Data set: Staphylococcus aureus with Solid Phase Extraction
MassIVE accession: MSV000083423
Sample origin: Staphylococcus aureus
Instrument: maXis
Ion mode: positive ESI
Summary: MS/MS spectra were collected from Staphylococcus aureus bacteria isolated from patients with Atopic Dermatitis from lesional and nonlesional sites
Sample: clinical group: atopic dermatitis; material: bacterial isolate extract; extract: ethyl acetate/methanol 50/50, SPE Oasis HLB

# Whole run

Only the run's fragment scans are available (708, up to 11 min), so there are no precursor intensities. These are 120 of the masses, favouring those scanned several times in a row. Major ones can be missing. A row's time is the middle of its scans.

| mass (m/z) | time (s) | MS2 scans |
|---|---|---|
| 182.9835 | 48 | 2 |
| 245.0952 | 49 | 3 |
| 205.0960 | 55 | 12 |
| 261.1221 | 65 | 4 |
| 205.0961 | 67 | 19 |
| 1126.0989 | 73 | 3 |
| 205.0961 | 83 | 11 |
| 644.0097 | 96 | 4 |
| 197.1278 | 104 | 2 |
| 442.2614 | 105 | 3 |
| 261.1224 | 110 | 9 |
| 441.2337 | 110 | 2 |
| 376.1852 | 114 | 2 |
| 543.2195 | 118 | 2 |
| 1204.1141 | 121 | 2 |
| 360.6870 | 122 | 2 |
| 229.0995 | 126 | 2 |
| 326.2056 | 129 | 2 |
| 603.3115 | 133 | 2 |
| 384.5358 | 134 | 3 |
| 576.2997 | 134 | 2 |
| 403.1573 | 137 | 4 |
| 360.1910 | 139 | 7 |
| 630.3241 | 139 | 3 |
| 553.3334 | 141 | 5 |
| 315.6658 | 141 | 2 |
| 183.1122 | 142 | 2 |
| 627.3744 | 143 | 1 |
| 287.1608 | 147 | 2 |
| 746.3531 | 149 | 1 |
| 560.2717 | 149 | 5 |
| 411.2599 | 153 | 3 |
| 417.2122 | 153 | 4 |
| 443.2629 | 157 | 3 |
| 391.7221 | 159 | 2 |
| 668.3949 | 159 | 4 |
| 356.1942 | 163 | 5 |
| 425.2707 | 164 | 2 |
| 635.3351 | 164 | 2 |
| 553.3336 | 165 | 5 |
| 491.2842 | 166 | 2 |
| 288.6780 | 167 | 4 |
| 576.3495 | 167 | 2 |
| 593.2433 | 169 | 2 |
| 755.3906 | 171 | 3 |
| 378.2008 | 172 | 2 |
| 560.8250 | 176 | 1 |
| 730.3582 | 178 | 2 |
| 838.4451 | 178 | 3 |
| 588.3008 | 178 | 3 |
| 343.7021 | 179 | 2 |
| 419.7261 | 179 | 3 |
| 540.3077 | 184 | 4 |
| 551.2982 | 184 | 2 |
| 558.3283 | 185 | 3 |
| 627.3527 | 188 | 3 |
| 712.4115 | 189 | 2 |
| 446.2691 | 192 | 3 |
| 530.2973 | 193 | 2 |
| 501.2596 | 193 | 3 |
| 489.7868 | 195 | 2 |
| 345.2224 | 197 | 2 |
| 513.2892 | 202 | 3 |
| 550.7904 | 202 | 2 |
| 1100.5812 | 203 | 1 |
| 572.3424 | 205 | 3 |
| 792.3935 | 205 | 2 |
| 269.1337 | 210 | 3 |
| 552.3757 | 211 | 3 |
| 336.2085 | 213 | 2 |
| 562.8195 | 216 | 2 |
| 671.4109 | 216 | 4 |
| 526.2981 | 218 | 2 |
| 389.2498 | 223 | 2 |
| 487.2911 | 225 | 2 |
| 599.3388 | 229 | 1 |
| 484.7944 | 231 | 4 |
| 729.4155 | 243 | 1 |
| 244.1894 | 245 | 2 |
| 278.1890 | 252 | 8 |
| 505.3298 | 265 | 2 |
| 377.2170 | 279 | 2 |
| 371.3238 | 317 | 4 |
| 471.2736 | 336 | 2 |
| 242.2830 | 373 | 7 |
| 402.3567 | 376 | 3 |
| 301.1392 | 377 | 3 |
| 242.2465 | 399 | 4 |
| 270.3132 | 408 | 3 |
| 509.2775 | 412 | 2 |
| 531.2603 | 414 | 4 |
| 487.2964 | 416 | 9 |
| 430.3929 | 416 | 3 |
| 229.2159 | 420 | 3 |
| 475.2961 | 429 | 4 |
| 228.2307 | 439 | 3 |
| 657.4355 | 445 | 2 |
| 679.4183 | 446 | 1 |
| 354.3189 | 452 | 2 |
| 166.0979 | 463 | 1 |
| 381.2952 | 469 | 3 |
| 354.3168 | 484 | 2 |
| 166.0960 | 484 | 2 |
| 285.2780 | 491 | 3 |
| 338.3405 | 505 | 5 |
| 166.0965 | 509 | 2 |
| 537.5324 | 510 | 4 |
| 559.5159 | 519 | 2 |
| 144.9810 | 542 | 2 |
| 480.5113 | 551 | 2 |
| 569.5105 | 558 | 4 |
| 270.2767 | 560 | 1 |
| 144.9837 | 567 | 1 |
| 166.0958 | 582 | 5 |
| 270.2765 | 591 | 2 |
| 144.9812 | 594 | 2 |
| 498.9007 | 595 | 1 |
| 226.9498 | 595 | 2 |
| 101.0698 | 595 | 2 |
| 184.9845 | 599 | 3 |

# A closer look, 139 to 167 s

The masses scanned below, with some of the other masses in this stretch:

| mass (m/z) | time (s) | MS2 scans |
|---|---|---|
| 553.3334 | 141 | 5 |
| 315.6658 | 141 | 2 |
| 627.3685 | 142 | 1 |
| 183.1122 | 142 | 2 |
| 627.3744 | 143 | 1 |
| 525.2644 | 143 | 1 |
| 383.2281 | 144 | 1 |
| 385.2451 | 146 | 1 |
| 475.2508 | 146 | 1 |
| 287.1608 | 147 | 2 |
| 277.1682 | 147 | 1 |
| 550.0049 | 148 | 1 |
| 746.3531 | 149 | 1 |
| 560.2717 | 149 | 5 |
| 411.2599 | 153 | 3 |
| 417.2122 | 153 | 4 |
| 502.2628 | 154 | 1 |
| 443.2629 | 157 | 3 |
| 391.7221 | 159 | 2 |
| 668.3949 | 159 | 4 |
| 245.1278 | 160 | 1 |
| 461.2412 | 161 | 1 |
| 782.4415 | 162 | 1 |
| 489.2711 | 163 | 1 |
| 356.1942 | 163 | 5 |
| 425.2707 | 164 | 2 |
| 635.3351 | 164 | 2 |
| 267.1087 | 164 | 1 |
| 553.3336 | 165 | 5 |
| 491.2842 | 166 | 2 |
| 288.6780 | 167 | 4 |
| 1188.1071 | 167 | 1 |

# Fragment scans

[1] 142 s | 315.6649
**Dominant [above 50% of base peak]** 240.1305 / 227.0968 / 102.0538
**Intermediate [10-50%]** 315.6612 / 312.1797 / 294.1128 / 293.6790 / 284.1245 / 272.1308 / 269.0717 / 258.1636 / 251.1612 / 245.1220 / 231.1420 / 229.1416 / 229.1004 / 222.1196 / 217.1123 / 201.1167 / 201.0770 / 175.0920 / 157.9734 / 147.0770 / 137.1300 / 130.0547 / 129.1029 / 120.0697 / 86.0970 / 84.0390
Low-mass fragments fit 102.0538 C4H8NO2+, 86.0970 C5H12N+. Often a marker: 86.0970 (leucine or isoleucine immonium); isomers are possible.

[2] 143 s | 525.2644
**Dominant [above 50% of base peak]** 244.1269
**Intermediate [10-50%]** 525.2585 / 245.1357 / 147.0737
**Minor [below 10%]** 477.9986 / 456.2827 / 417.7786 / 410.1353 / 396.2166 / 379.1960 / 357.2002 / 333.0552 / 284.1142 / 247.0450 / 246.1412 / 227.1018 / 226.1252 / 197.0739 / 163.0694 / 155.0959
Likely formula C23H36N6O8 ([M+H]+, ion C23H37N6O8+).
Structure candidates for C23H36N6O8 [M+H]+, most likely first: 0.06 CC(C)CC(NC(=O)CNC(=O)C1CCC(=O)N1)C(=O)N1CCCC1C(=O)NC(CCC(N)=O)C(=O)O (in silico); 0.04 CCC(C)C(NC(=O)CNC(=O)C1CCC(=O)N1)C(=O)N1CCCC1C(=O)NC(CCC(N)=O)C(=O)O (in silico); 0.90 none of these

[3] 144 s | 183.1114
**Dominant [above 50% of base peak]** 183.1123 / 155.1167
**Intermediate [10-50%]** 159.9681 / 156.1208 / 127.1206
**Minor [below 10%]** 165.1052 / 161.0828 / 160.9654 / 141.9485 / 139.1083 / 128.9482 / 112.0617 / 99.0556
The ion is C9H15N2O2+. This scan alone may not settle the call.

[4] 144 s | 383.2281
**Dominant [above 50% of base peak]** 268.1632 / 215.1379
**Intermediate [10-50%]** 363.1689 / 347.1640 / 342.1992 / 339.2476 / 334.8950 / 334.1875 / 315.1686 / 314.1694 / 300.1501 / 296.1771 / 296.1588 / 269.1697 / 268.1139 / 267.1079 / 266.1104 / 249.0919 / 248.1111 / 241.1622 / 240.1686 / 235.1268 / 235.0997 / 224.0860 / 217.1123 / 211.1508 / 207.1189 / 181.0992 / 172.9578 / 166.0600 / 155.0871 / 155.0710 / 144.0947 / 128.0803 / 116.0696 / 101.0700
Low-mass fragments fit 116.0696 C5H10NO2+, 101.0700 C4H9N2O+.

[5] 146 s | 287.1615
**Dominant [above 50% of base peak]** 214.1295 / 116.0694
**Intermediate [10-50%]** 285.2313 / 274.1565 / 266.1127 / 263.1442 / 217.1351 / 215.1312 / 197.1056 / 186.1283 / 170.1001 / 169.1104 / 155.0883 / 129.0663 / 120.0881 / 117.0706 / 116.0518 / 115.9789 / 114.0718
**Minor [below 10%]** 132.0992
Likely formula C13H22N2O5 ([M+H]+, ion C13H23N2O5+). This scan alone may not settle the call.
Annotated peaks: 197.1056: C13H13N2+; 129.0663: C5H9N2O2+; 116.0694: C5H10NO2+

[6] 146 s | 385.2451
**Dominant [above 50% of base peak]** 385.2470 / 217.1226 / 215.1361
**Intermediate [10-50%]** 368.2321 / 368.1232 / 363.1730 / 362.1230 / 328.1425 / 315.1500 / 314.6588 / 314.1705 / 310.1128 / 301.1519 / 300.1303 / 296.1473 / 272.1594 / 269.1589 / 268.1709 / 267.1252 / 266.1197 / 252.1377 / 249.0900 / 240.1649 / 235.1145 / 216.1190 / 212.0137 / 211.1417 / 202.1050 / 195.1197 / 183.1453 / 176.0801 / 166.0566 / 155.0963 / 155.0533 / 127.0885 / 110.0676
Best ion formula, uncertain: C18H33N4O5+. This scan alone may not settle the call.

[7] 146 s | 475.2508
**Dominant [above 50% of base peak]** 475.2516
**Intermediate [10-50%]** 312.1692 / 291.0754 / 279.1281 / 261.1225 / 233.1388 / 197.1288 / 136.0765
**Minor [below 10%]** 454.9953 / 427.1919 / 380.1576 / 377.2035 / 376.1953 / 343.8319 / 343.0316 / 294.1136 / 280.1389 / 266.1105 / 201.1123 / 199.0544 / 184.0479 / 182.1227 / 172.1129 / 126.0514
Likely formula C24H34N4O6 ([M+H]+, ion C24H35N4O6+). This scan alone may not settle the call.
Annotated peaks: 475.2516: C24H35N4O6+ precursor; 427.1919: C22H27N4O5+; 380.1576: C21H22N3O4+; 377.2035: C20H29N2O5+ (loss of C4H6N2O); 312.1692: C18H22N3O2+; 279.1281: C9H19N4O6+; 266.1105: C12H16N3O4+; 261.1225: C14H17N2O3+; 197.1288: C10H17N2O2+; 172.1129: C12H14N+; 136.0765: C8H10NO+
Structure candidates for C24H34N4O6 [M+H]+, most likely first: 0.14 CC(C)C(N)C(=O)N1CCCC1C(=O)NC(Cc1ccc(O)cc1)C(=O)N1CCCC1C(=O)O (in silico); 0.86 none of these

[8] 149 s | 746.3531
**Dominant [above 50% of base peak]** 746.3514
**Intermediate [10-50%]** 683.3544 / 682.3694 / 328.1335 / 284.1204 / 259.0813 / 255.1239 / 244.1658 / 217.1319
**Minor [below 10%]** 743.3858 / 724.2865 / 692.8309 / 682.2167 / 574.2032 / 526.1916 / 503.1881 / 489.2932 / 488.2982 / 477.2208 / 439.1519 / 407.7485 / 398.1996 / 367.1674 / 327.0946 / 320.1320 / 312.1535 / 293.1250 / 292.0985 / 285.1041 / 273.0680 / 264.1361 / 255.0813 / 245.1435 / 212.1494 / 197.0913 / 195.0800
Likely formula C35H51N7O9S ([M+H]+, ion C35H52N7O9S+). This scan alone may not settle the call.
Annotated peaks: 746.3514: C35H52N7O9S+ precursor; 245.1435: C10H21N4OS+; 244.1658: C11H22N3O3+; 217.1319: C13H17N2O+; 212.1494: C9H18N5O+; 197.0913: C9H13N2O3+
Structure candidates for C35H51N7O9S [M+H]+, most likely first: 0.18 CS(=O)CCC(NC(=O)C1CCC(=O)N1)C(=O)N1CCCC1C(=O)NC(Cc1ccccc1)C(=O)N1CCCC1C(=O)NC(CCCCN)C(=O)O (in silico); 0.82 none of these

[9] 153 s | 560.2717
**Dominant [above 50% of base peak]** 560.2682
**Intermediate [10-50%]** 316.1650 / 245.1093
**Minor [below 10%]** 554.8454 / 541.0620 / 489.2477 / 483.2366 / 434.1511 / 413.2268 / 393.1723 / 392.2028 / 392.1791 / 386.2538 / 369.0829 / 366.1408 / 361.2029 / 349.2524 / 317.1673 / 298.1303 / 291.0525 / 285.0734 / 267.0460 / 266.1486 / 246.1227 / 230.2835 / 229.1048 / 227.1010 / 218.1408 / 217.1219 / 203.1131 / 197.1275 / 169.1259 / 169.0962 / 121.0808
[M+H]+ of C27H37N5O8; probably CC(N)C(=O)N1CCCC1C(=O)NC(Cc1ccccc1)C(=O)N1CCCC1C(=O)NC(CCC(=O)O)C(=O)O or a near isomer. This scan alone may not settle the call.
Annotated peaks: 560.2682: C27H38N5O8+ precursor; 434.1511: C20H24N3O8+; 266.1486: C13H20N3O3+; 246.1227: C13H16N3O2+; 245.1093: C5H17N4O7+; 217.1219: C14H17O2+; 203.1131: C7H15N4O3+; 197.1275: C10H17N2O2+; 169.0962: C8H13N2O2+

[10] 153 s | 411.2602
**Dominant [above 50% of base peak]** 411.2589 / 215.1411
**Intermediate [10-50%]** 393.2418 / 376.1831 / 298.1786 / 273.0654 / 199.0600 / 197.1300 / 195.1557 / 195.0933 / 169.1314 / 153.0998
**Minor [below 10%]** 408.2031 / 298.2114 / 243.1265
Likely formula C20H34N4O5 ([M+H]+, ion C20H35N4O5+). This scan alone may not settle the call.
Annotated peaks: 411.2589: C20H35N4O5+ precursor; 298.2114: C15H28N3O3+; 298.1786: C19H24NO2+; 215.1411: C15H19O+; 197.1300: C15H17+; 169.1314: C9H17N2O+

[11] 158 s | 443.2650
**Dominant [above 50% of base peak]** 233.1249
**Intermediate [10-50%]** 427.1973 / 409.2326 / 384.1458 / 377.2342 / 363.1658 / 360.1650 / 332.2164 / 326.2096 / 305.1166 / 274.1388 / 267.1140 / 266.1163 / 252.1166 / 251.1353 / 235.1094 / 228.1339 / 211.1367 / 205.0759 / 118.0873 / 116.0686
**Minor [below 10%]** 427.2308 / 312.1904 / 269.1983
The ion is C22H36N4NaO4+. This scan alone may not settle the call.
Annotated peaks: 427.2308: C21H32N4NaO4+ (loss of CH4); 332.2164: C18H31NNaO3+; 274.1388: C14H21NNaO3+; 266.1163: C15H17NNaO2+; 205.0759: C14H9N2+; 118.0873: C5H12NO2+

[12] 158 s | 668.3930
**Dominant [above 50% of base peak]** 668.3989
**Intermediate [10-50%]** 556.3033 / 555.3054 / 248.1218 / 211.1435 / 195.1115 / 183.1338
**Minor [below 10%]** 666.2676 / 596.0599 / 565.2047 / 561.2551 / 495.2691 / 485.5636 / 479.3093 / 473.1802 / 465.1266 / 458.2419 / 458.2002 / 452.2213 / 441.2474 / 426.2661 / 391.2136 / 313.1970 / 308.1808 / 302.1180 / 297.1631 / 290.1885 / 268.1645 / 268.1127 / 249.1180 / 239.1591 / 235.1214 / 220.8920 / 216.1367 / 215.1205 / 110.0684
Best ion formula, uncertain: C31H54N7O9+. This scan alone may not settle the call.
Annotated peaks: 668.3989: C31H54N7O9+ precursor; 458.2002: C17H28N7O8+; 268.1645: C13H22N3O3+; 249.1180: C8H17N4O5+; 235.1214: C16H15N2+; 216.1367: C14H18NO+; 211.1435: C11H19N2O2+; 195.1115: C10H15N2O2+; 183.1338: C7H15N6+
Structure candidates for C31H53N7O9 [M+H]+, most likely first: 0.24 CCC(C)C(N)C(=O)N1CCCC1C(=O)N1CCCC1C(=O)NC(CC(C)C)C(=O)NC(C(=O)NC(CCC(N)=O)C(=O)O)C(C)O; 0.76 none of these

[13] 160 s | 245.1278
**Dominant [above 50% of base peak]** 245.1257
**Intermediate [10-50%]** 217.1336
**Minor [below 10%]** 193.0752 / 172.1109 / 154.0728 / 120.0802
Likely formula C14H16N2O2 ([M+H]+, ion C14H17N2O2+).
Annotated peaks: 245.1257: C14H17N2O2+ precursor; 217.1336: C13H17N2O+ (loss of CO); 193.0752: C13H9N2+; 172.1109: C12H14N+ (loss of C2H3NO2); 120.0802: C8H10N+
Structure candidates for C14H16N2O2 [M+H]+, most likely first: 0.41 cyclo(L-Phe-D-Pro), O=C1NC(Cc2ccccc2)C(=O)N2CCCC12; 0.59 none of these

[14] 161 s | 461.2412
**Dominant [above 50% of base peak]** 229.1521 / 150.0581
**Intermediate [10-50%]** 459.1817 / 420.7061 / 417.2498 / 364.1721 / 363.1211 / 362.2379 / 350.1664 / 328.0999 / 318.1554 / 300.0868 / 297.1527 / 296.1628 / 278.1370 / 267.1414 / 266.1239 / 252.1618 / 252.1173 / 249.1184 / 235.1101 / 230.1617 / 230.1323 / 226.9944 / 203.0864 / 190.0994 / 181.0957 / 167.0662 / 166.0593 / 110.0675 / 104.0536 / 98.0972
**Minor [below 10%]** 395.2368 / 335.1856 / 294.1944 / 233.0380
Likely formula C20H36N4O6S ([M+H]+, ion C20H37N4O6S+). This scan alone may not settle the call.
Annotated peaks: 417.2498: C19H37N4O4S+ (loss of CO2); 362.2379: C18H36NO4S+ (loss of C2HN3O2); 350.1664: C17H24N3O5+; 300.0868: C13H18NO5S+; 294.1944: C19H24N3+; 278.1370: C15H20NO4+; 252.1618: C11H26NO3S+; 230.1323: C10H20N3OS+; 229.1521: C11H21N2O3+; 190.0994: C7H16N3OS+; 181.0957: C9H13N2O2+; 167.0662: C4H11N2O5+; 166.0593: C7H8N3O2+; 150.0581: C5H12NO2S+; 104.0536: C4H10NS+; 98.0972: C6H12N+
Structure candidates for C20H36N4O6S [M+H]+, most likely first: 0.10 CCC(C)C(NC(=O)C1CCCN1C(=O)C(CCSC)NC(=O)C(N)C(C)O)C(=O)O (in silico); 0.05 CSCCC(NC(=O)C(N)C(C)O)C(=O)N1CCCC1C(=O)NC(CC(C)C)C(=O)O (in silico); 0.85 none of these

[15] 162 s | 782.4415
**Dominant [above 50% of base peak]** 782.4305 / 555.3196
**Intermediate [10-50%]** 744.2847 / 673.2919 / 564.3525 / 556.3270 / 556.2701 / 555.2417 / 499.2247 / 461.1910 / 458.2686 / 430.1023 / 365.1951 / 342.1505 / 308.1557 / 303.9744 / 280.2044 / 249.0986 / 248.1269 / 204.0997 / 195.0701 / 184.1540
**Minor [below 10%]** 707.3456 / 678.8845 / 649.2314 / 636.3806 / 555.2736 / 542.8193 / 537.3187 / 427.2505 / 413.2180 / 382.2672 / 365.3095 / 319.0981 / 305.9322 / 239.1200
[M+H]+ of C35H59N9O11; a weak lead is CCC(C)C(NC(=O)C(N)CC(N)=O)C(=O)N1CCCC1C(=O)N1CCCC1C(=O)NC(CC(C)C)C(=O)NC(C(=O)NC(CCC(N)=O)C(=O)O)C(C)O or something close to it. Likely class: Polypeptides. This scan alone may not settle the call.
Annotated peaks: 782.4305: C35H60N9O11+ precursor; 636.3806: C29H50N9O7+; 555.2417: C23H35N6O10+; 280.2044: C20H26N+; 184.1540: C8H18N5+
Structure candidates for C35H59N9O11 [M+H]+, most likely first: 0.21 CCC(C)C(NC(=O)C(N)CC(N)=O)C(=O)N1CCCC1C(=O)N1CCCC1C(=O)NC(CC(C)C)C(=O)NC(C(=O)NC(CCC(N)=O)C(=O)O)C(C)O; 0.79 none of these

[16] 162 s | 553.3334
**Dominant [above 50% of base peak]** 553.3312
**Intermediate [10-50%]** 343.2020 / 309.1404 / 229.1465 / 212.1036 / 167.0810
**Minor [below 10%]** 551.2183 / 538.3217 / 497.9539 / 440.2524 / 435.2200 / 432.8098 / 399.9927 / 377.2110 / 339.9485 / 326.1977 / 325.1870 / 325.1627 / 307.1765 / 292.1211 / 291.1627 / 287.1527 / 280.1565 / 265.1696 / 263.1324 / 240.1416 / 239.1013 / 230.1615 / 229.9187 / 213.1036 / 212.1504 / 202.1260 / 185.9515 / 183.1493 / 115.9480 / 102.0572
Likely formula C26H44N6O7 ([M+H]+, ion C26H45N6O7+). This scan alone may not settle the call.
Annotated peaks: 553.3312: C26H45N6O7+ precursor; 435.2200: C21H31N4O6+; 325.1870: C15H25N4O4+; 265.1696: C18H21N2+; 263.1324: C9H19N4O5+; 240.1416: C9H22NO6+; 230.1615: C9H20N5O2+; 213.1036: C13H13N2O+; 212.1504: C9H18N5O+; 183.1493: C10H19N2O+; 167.0810: C8H11N2O2+

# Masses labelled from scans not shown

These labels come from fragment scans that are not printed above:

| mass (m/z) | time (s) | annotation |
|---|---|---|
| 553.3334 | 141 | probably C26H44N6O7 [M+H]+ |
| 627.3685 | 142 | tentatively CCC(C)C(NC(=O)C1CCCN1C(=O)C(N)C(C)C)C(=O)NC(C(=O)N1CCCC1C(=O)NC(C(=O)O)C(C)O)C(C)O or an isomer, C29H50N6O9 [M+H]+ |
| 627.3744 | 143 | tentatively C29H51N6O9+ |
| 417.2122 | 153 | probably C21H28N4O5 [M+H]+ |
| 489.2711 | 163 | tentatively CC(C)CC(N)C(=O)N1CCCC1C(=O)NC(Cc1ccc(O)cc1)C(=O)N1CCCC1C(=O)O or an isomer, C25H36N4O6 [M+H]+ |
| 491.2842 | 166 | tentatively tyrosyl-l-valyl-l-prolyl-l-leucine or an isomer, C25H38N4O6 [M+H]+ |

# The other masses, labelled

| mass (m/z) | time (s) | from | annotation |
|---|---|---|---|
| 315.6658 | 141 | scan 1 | unassigned |
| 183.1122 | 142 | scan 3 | probably C9H15N2O2+ |
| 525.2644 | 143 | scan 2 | probably C23H36N6O8 [M+H]+ |
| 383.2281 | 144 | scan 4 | unassigned |
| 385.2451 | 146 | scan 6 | tentatively C18H33N4O5+ |
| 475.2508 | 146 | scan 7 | probably C24H34N4O6 [M+H]+ |
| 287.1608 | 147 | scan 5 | probably C13H22N2O5 [M+H]+ |
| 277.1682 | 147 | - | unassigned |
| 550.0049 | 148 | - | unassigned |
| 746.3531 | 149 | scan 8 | probably C35H51N7O9S [M+H]+ |
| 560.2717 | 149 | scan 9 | likely CC(N)C(=O)N1CCCC1C(=O)NC(Cc1ccccc1)C(=O)N1CCCC1C(=O)NC(CCC(=O)O)C(=O)O or an isomer, C27H37N5O8 [M+H]+ |
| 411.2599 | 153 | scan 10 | probably C20H34N4O5 [M+H]+ |
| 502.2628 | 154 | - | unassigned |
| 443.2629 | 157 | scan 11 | probably C22H36N4NaO4+ |
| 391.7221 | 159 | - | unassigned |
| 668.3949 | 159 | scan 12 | tentatively C31H54N7O9+ |
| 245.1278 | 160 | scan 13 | probably C14H16N2O2 [M+H]+ |
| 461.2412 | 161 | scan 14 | probably C20H36N4O6S [M+H]+ |
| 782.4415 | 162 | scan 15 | tentatively CCC(C)C(NC(=O)C(N)CC(N)=O)C(=O)N1CCCC1C(=O)N1CCCC1C(=O)NC(CC(C)C)C(=O)NC(C(=O)NC(CCC(N)=O)C(=O)O)C(C)O or an isomer, C35H59N9O11 [M+H]+ |
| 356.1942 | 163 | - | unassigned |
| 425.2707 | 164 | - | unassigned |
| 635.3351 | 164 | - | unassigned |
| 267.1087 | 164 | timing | probably [M+Na]+ of the molecule that gives 245.1278 (C14H16N2O2) |
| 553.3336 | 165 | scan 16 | probably C26H44N6O7 [M+H]+ |
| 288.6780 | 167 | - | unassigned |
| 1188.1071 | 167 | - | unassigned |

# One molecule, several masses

- At 160 s, 2 masses probably come from one molecule, C14H16N2O2: 245.1278 [M+H]+ and 267.1087 [M+Na]+.